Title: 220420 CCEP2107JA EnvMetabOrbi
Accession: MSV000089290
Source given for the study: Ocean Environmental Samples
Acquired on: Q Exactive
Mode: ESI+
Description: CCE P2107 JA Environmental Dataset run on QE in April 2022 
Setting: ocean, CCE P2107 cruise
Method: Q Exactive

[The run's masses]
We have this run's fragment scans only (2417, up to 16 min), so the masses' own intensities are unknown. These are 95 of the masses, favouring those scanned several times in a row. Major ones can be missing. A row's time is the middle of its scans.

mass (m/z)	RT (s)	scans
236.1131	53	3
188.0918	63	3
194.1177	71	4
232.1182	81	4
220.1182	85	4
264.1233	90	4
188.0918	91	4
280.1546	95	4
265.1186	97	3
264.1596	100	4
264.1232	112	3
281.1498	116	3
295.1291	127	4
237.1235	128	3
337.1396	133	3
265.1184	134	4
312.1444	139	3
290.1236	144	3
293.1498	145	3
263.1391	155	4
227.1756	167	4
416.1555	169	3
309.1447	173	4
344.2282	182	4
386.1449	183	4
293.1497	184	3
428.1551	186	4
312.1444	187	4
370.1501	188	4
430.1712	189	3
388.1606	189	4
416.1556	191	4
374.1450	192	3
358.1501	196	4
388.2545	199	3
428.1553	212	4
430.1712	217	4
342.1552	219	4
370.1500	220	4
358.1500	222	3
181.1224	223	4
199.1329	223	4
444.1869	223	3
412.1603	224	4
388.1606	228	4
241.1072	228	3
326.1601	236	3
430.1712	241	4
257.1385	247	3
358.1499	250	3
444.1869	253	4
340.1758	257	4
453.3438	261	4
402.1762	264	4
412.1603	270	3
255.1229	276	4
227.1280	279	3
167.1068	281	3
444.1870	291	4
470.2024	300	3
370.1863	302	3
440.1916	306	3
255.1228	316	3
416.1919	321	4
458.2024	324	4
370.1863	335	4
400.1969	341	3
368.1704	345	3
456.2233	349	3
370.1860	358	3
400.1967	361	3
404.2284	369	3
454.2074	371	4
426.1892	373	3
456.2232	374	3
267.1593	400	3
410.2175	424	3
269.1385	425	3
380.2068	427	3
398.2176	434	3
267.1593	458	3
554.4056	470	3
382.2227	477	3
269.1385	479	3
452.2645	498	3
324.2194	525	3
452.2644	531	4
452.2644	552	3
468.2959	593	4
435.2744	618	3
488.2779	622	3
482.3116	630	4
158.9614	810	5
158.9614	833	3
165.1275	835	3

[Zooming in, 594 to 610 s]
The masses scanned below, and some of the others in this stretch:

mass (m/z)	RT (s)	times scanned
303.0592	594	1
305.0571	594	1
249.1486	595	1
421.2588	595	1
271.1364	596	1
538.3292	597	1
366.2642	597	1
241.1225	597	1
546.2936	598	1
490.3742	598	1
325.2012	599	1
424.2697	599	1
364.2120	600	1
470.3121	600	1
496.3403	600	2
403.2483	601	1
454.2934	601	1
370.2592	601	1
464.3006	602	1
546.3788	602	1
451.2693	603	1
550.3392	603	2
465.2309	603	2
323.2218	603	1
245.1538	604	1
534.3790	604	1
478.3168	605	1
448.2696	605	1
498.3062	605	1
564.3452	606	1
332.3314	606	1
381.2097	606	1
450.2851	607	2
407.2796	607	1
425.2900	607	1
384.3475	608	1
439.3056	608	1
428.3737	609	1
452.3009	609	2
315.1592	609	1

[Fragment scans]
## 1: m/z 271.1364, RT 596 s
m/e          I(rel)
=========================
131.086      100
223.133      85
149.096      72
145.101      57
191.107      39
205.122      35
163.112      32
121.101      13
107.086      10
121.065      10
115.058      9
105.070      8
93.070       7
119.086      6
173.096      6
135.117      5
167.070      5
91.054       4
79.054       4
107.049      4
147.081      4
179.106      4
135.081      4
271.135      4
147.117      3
Best ion formula, uncertain: C14H23O3S+.
Fragment ions: 79.054 C6H7+ | 91.054 C7H7+ | 93.070 C7H9+ | 105.070 C8H9+ | 107.049 C7H7O+ | 107.086 C8H11+ | 115.058 C6H11S+ | 119.086 C9H11+ | 121.065 C8H9O+ | 135.117 C10H15+ | 163.112 C11H15O+ | 167.070 C9H11O3+ | 173.096 C12H13O+ | 191.107 C12H15O2+ | 205.122 C13H17O2+ | 223.133 C13H19O3+ (CH4S lost) | 271.135 precursor

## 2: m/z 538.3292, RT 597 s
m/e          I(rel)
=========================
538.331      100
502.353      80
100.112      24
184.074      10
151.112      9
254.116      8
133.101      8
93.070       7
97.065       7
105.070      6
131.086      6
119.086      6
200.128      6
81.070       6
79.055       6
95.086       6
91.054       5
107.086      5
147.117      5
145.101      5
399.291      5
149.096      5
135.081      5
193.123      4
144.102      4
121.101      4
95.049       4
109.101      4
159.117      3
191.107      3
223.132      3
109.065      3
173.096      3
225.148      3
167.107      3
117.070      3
Best ion formula, uncertain: C29H49NO6P+. Another ion of the same compound would help confirm this.

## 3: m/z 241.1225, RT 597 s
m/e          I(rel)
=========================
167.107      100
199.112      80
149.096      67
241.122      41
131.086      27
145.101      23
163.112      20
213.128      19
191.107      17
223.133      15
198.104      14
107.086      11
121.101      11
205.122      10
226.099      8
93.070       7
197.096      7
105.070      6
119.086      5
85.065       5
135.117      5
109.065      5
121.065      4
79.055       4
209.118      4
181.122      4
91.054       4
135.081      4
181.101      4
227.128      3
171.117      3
The ion is C16H17O2+.
Fragment ions: 79.055 C6H7+ | 85.065 C5H9O+ | 93.070 C7H9+ | 105.070 C8H9+ | 107.086 C8H11+ | 109.065 C7H9O+ | 119.086 C9H11+ | 121.065 C8H9O+ | 191.107 C12H15O2+ (C4H2 lost) | 197.096 C14H13O+ (C2H4O lost) | 198.104 C14H14O+• | 199.112 C14H15O+ (C2H2O lost) | 213.128 C15H17O+ (CO lost) | 241.122 precursor

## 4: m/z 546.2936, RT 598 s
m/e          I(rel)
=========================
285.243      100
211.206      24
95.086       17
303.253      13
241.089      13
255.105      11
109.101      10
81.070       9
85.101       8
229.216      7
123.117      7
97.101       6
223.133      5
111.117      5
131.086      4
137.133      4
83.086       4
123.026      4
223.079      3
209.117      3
Tentatively the lipid SQMG 14:0 (C23H44O11S, [M+NH4]+).
Fragment ions: 81.070 C6H9+ | 85.101 C6H13+ | 95.086 C7H11+ | 97.101 C7H13+ | 109.101 C8H13+ | 111.117 C8H15+ | 123.117 C9H15+ | 211.206 C14H27O+ | 223.133 C13H19O3+ | 229.216 C14H29O2+ | 241.089 C12H17O3S+ | 255.105 C13H19O3S+ | 285.243 C17H33O3+ | 303.253 C17H35O4+

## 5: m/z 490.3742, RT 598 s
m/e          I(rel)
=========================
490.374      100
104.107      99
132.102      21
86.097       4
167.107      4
Tentatively LDGCC 16:0, CCCCCCCCCCCCCCCC(=O)OCC(O)COC(OCC[N+](C)(C)C)C(=O)[O-] or a related isomer (C26H51NO7, [M+H]+).
Fragment ions: 104.107 C5H14NO+ | 132.102 C6H14NO2+ | 490.374 precursor

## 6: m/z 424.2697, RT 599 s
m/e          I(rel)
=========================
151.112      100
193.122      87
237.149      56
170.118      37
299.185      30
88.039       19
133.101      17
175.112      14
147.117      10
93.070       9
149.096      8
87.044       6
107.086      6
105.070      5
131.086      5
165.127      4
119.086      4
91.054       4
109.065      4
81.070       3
The ion is C23H38NO6+.
Fragment ions: 87.044 C4H7O2+ | 88.039 C3H6NO2+ | 93.070 C7H9+ | 105.070 C8H9+ | 107.086 C8H11+ | 147.117 C11H15+ | 151.112 C10H15O+ | 165.127 C11H17O+ | 170.118 C9H16NO2+ | 175.112 C12H15O+ | 193.122 C12H17O2+ | 237.149 C14H21O3+ | 299.185 C16H27O5+

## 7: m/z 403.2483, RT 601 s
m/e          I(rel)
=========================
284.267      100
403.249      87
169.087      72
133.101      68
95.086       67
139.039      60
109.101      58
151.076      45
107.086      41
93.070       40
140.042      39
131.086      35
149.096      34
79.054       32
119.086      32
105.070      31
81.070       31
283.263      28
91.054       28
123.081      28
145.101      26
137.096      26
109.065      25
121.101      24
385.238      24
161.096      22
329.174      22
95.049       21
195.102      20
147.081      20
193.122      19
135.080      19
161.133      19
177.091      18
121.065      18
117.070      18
The ion is C24H35O5+.
Fragment ions: 79.054 C6H7+ | 81.070 C6H9+ | 91.054 C7H7+ | 93.070 C7H9+ | 95.049 C6H7O+ | 95.086 C7H11+ | 105.070 C8H9+ | 107.086 C8H11+ | 109.065 C7H9O+ | 109.101 C8H13+ | 117.070 C9H9+ | 119.086 C9H11+ | 121.065 C8H9O+ | 123.081 C8H11O+ | 135.080 C9H11O+ | 137.096 C9H13O+ | 139.039 C7H7O3+ | 147.081 C10H11O+ | 151.076 C9H11O2+ | 161.096 C11H13O+ | 161.133 C12H17+ | 169.087 C9H13O3+ | 177.091 C11H13O2+ | 193.122 C12H17O2+ | 195.102 C11H15O3+ | 329.174 C20H25O4+ (C4H10O lost) | 385.238 C24H33O4+ (H2O lost) | 403.249 precursor

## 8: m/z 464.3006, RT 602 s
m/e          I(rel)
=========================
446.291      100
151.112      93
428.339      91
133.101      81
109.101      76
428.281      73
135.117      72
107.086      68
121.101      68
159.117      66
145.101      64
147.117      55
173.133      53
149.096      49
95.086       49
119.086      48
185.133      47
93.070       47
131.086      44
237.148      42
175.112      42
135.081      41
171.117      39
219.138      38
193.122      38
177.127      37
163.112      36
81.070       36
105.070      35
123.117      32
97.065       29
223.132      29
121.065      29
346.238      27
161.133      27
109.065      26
C26H42NO6+; most likely C26H41NO6 as [M+H]+. No structure assigned.
Fragment ions: 81.070 C6H9+ | 93.070 C7H9+ | 95.086 C7H11+ | 97.065 C6H9O+ | 105.070 C8H9+ | 107.086 C8H11+ | 109.065 C7H9O+ | 109.101 C8H13+ | 119.086 C9H11+ | 121.065 C8H9O+ | 123.117 C9H15+ | 135.081 C9H11O+ | 135.117 C10H15+ | 147.117 C11H15+ | 151.112 C10H15O+ | 159.117 C12H15+ | 161.133 C12H17+ | 163.112 C11H15O+ | 171.117 C13H15+ | 173.133 C13H17+ | 175.112 C12H15O+ | 177.127 C12H17O+ | 185.133 C14H17+ | 193.122 C12H17O2+ | 219.138 C14H19O2+ | 237.148 C14H21O3+ | 346.238 C21H32NO3+ | 428.281 C26H38NO4+ (2 H2O lost) | 446.291 C26H40NO5+ (H2O lost)

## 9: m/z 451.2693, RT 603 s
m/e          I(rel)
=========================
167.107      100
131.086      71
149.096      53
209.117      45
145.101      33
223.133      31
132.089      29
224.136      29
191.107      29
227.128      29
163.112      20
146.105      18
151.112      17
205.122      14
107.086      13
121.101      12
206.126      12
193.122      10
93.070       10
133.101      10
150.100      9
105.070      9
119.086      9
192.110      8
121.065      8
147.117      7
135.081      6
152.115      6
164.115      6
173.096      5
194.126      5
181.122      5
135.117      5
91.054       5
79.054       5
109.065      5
The ion is C25H39O7+.
Fragment ions: 79.054 C6H7+ | 91.054 C7H7+ | 93.070 C7H9+ | 105.070 C8H9+ | 107.086 C8H11+ | 109.065 C7H9O+ | 119.086 C9H11+ | 121.065 C8H9O+ | 135.081 C9H11O+ | 135.117 C10H15+ | 147.117 C11H15+ | 151.112 C10H15O+ | 163.112 C11H15O+ | 167.107 C10H15O2+ | 173.096 C12H13O+ | 181.122 C11H17O2+ | 191.107 C12H15O2+ | 193.122 C12H17O2+ | 205.122 C13H17O2+ | 209.117 C12H17O3+ | 223.133 C13H19O3+ | 227.128 C12H19O4+

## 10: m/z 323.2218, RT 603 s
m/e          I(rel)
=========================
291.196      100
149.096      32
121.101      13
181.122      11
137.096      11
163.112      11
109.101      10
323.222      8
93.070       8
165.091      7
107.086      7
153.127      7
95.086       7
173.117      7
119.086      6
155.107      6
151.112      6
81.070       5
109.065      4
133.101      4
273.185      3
Tentatively the lipid FA 18:4;O2 methyl ester (C19H30O4, [M+H]+).
Fragment ions: 81.070 C6H9+ | 93.070 C7H9+ | 95.086 C7H11+ | 107.086 C8H11+ | 109.101 C8H13+ | 119.086 C9H11+ | 137.096 C9H13O+ | 151.112 C10H15O+ | 153.127 C10H17O+ | 155.107 C9H15O2+ | 163.112 C11H15O+ | 165.091 C10H13O2+ | 173.117 C9H17O3+ | 181.122 C11H17O2+ | 291.196 C18H27O3+ (CH4O lost) | 323.222 precursor

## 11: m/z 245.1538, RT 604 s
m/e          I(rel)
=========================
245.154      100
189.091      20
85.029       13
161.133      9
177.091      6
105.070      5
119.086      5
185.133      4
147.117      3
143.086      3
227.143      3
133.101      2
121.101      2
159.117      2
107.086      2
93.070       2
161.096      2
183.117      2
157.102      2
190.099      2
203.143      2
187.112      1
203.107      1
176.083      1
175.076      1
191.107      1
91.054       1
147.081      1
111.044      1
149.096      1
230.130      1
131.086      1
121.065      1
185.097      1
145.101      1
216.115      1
The ion is C16H21O2+.
Fragment ions: 85.029 C4H5O2+ | 91.054 C7H7+ | 93.070 C7H9+ | 105.070 C8H9+ | 107.086 C8H11+ | 111.044 C6H7O2+ | 119.086 C9H11+ | 121.065 C8H9O+ | 143.086 C11H11+ | 147.081 C10H11O+ (C6H10O lost) | 147.117 C11H15+ (C5H6O2 lost) | 157.102 C12H13+ (C4H8O2 lost) | 159.117 C12H15+ (C4H6O2 lost) | 161.096 C11H13O+ (C5H8O lost) | 161.133 C12H17+ (C4H4O2 lost) | 175.076 C11H11O2+ (C5H10 lost) | 177.091 C11H13O2+ (C5H8 lost) | 183.117 C14H15+ (C2H6O2 lost) | 185.097 C13H13O+ (C3H8O lost) | 185.133 C14H17+ (C2H4O2 lost) | 187.112 C13H15O+ (C3H6O lost) | 189.091 C12H13O2+ (C4H8 lost) | 191.107 C12H15O2+ (C4H6 lost) | 203.107 C13H15O2+ (C3H6 lost) | 203.143 C14H19O+ (C2H2O lost) | 227.143 C16H19O+ (H2O lost) | 245.154 precursor

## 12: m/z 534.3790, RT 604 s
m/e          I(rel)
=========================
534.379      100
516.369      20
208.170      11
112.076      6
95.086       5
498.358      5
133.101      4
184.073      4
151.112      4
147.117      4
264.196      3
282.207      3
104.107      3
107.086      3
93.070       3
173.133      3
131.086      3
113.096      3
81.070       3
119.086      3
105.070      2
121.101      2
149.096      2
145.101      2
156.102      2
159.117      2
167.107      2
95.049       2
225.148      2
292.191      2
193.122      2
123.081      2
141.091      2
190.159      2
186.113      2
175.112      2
The ion is C31H52NO6+.
Fragment ions: 81.070 C6H9+ | 93.070 C7H9+ | 95.049 C6H7O+ | 95.086 C7H11+ | 104.107 C5H14NO+ | 105.070 C8H9+ | 107.086 C8H11+ | 112.076 C6H10NO+ | 113.096 C7H13O+ | 119.086 C9H11+ | 123.081 C8H11O+ | 141.091 C8H13O2+ | 147.117 C11H15+ | 151.112 C10H15O+ | 156.102 C8H14NO2+ | 159.117 C12H15+ | 167.107 C10H15O2+ | 173.133 C13H17+ | 175.112 C12H15O+ | 186.113 C9H16NO3+ | 190.159 C13H20N+ | 193.122 C12H17O2+ | 208.170 C13H22NO+ | 264.196 C16H26NO2+ | 282.207 C16H28NO3+ | 292.191 C17H26NO3+ | 498.358 C31H48NO4+ (2 H2O lost) | 516.369 C31H50NO5+ (H2O lost) | 534.379 precursor

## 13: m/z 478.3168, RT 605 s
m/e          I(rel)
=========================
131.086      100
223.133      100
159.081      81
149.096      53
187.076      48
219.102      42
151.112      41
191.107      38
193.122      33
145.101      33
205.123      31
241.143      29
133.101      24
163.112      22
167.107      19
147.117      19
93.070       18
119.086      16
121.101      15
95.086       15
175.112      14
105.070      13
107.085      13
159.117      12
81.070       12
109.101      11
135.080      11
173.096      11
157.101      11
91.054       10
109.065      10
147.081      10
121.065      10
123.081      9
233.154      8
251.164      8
The ion is C27H44NO6+.
Fragment ions: 81.070 C6H9+ | 91.054 C7H7+ | 93.070 C7H9+ | 95.086 C7H11+ | 105.070 C8H9+ | 107.085 C8H11+ | 109.065 C7H9O+ | 109.101 C8H13+ | 119.086 C9H11+ | 121.065 C8H9O+ | 123.081 C8H11O+ | 135.080 C9H11O+ | 147.081 C10H11O+ | 147.117 C11H15+ | 151.112 C10H15O+ | 157.101 C12H13+ | 159.081 C11H11O+ | 159.117 C12H15+ | 163.112 C11H15O+ | 167.107 C10H15O2+ | 173.096 C12H13O+ | 175.112 C12H15O+ | 187.076 C12H11O2+ | 191.107 C12H15O2+ | 193.122 C12H17O2+ | 205.123 C13H17O2+ | 219.102 C13H15O3+ | 223.133 C13H19O3+ | 233.154 C15H21O2+ | 241.143 C13H21O4+ | 251.164 C15H23O3+

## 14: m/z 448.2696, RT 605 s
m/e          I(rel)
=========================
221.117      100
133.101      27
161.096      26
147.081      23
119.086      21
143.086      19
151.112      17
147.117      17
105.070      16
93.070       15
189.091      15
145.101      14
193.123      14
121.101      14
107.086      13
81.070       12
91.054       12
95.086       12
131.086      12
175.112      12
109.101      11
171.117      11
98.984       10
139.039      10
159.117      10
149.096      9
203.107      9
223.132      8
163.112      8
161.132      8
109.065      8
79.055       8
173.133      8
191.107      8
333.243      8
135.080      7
The ion is C25H38NO6+.
Fragment ions: 79.055 C6H7+ | 81.070 C6H9+ | 91.054 C7H7+ | 93.070 C7H9+ | 95.086 C7H11+ | 105.070 C8H9+ | 107.086 C8H11+ | 109.065 C7H9O+ | 109.101 C8H13+ | 119.086 C9H11+ | 135.080 C9H11O+ | 139.039 C7H7O3+ | 143.086 C11H11+ | 147.081 C10H11O+ | 147.117 C11H15+ | 151.112 C10H15O+ | 159.117 C12H15+ | 161.096 C11H13O+ | 161.132 C12H17+ | 163.112 C11H15O+ | 171.117 C13H15+ | 173.133 C13H17+ | 175.112 C12H15O+ | 189.091 C12H13O2+ | 191.107 C12H15O2+ | 193.123 C12H17O2+ | 203.107 C13H15O2+ | 221.117 C13H17O3+ | 333.243 C21H33O3+

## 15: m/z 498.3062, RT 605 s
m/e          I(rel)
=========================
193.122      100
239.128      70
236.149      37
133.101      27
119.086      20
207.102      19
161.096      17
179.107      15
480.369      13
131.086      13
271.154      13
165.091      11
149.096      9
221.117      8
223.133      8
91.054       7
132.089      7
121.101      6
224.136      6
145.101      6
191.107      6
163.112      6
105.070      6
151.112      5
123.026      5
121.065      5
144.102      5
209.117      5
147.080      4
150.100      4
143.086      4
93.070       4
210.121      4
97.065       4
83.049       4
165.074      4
The ion is C26H44NO8+.
Fragment ions: 91.054 C7H7+ | 105.070 C8H9+ | 119.086 C9H11+ | 121.065 C8H9O+ | 147.080 C10H11O+ | 151.112 C10H15O+ | 161.096 C11H13O+ | 163.112 C11H15O+ | 165.091 C10H13O2+ | 179.107 C11H15O2+ | 191.107 C12H15O2+ | 193.122 C12H17O2+ | 207.102 C12H15O3+ | 209.117 C12H17O3+ | 221.117 C13H17O3+ | 223.133 C13H19O3+ | 236.149 C10H22NO5+ | 239.128 C13H19O4+ | 271.154 C14H23O5+

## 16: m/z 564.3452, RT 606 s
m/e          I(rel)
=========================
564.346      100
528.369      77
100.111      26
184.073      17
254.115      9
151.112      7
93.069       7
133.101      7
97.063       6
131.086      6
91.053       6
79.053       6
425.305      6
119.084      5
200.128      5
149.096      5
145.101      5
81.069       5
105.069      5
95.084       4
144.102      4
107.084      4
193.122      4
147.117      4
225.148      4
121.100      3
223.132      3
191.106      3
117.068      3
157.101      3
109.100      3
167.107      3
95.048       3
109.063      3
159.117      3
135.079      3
Neutral losses: HCl to 528.369. Low-mass fragments fit 151.112 C10H15O+, 147.117 C11H15+, 144.102 C7H14NO2+.

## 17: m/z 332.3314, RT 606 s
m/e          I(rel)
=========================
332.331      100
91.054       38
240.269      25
The ion is C23H42N+. Likely class: Benzene and substituted derivatives.
Fragment ions: 91.054 C7H7+ | 240.269 C16H34N+ (C7H8 lost) | 332.331 precursor

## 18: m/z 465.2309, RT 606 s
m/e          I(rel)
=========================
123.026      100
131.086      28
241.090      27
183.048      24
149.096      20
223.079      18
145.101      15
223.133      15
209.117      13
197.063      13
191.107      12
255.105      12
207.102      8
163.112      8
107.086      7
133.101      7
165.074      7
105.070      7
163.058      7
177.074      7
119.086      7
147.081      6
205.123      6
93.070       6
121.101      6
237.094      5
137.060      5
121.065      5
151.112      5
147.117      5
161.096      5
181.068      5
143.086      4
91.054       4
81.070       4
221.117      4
Best ion formula, uncertain: C25H37O6S+.
Fragment ions: 91.054 C7H7+ | 93.070 C7H9+ | 105.070 C8H9+ | 107.086 C8H11+ | 119.086 C9H11+ | 121.065 C8H9O+ | 123.026 C7H7S+ | 137.060 C8H9O2+ | 143.086 C11H11+ | 147.081 C10H11O+ | 147.117 C11H15+ | 151.112 C10H15O+ | 161.096 C11H13O+ | 163.058 C10H11S+ | 163.112 C11H15O+ | 165.074 C10H13S+ | 177.074 C11H13S+ | 181.068 C10H13OS+ | 183.048 C9H11O2S+ | 191.107 C12H15O2+ | 197.063 C10H13O2S+ | 205.123 C13H17O2+ | 207.102 C12H15O3+ | 209.117 C12H17O3+ | 223.079 C12H15O2S+ | 223.133 C13H19O3+ | 237.094 C13H17O2S+ | 241.090 C12H17O3S+ | 255.105 C13H19O3S+

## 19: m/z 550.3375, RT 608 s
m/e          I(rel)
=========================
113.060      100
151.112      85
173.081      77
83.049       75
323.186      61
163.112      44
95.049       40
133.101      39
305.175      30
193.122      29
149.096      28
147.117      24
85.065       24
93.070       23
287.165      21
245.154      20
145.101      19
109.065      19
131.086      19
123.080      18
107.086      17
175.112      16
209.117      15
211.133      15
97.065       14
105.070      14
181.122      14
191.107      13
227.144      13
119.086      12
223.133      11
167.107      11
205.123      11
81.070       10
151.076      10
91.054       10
Best ion formula, uncertain: C30H48NO8+.
Chance of each structure for C30H44O8 [M+NH4]+: CC1(C)C(=O)C(O)=CC2C1=CCC1C2(C)C(=O)CC2(C)C(C(C)(O)C(=O)CC(O)C(C)(C)O)C(O)CC12C 18% | 25-deacetylcucurbitacin A, CC(C)(O)C=CC(=O)C(C)(O)C1C(O)CC2(C)C3CC=C4C(CC(O)C(=O)C4(C)C)C3(CO)C(=O)CC12C 11% | C=C1CC(C)CC2CC=CC(CC=CC(=O)OC(C(O)C=CC3CC(C)=CCO3)CC(O)C(O)C(O)C1)O2 8% | other 63%
Fragment ions: 81.070 C6H9+ | 83.049 C5H7O+ | 85.065 C5H9O+ | 91.054 C7H7+ | 93.070 C7H9+ | 95.049 C6H7O+ | 97.065 C6H9O+ | 105.070 C8H9+ | 107.086 C8H11+ | 109.065 C7H9O+ | 113.060 C6H9O2+ | 119.086 C9H11+ | 123.080 C8H11O+ | 147.117 C11H15+ | 151.076 C9H11O2+ | 151.112 C10H15O+ | 163.112 C11H15O+ | 167.107 C10H15O2+ | 173.081 C8H13O4+ | 175.112 C12H15O+ | 181.122 C11H17O2+ | 191.107 C12H15O2+ | 193.122 C12H17O2+ | 205.123 C13H17O2+ | 209.117 C12H17O3+ | 211.133 C12H19O3+ | 223.133 C13H19O3+ | 227.144 C16H19O+ | 245.154 C16H21O2+ | 287.165 C18H23O3+ | 305.175 C18H25O4+ | 323.186 C18H27O5+

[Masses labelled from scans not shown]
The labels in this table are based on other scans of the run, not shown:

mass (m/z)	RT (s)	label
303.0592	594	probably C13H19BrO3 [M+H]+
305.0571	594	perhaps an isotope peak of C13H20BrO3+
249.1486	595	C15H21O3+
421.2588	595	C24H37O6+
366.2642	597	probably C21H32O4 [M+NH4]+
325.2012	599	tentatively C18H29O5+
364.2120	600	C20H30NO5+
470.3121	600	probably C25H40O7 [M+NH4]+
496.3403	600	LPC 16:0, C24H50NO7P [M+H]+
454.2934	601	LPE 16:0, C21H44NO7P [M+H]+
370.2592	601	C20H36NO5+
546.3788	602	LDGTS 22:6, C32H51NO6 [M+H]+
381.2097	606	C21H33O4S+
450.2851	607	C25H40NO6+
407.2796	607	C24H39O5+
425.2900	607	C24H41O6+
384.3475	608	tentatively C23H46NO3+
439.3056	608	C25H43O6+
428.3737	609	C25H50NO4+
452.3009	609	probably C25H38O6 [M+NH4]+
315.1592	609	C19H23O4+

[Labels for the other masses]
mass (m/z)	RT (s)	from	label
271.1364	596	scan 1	tentatively C14H23O3S+
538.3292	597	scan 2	tentatively C29H49NO6P+
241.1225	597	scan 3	C16H17O2+
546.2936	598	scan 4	tentatively SQMG 14:0, C23H44O11S [M+NH4]+
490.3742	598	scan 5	tentatively LDGCC 16:0 or an isomer, C26H51NO7 [M+H]+
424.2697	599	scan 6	C23H38NO6+
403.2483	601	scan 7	C24H35O5+
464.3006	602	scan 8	probably C26H41NO6 [M+H]+
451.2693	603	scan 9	C25H39O7+
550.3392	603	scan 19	tentatively C30H48NO8+
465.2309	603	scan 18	tentatively C25H37O6S+
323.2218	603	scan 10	tentatively FA 18:4;O2 methyl ester, C19H30O4 [M+H]+
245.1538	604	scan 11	C16H21O2+
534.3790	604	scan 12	C31H52NO6+
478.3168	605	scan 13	C27H44NO6+
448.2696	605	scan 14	C25H38NO6+
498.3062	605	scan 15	C26H44NO8+
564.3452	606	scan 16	unassigned
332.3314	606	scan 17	C23H42N+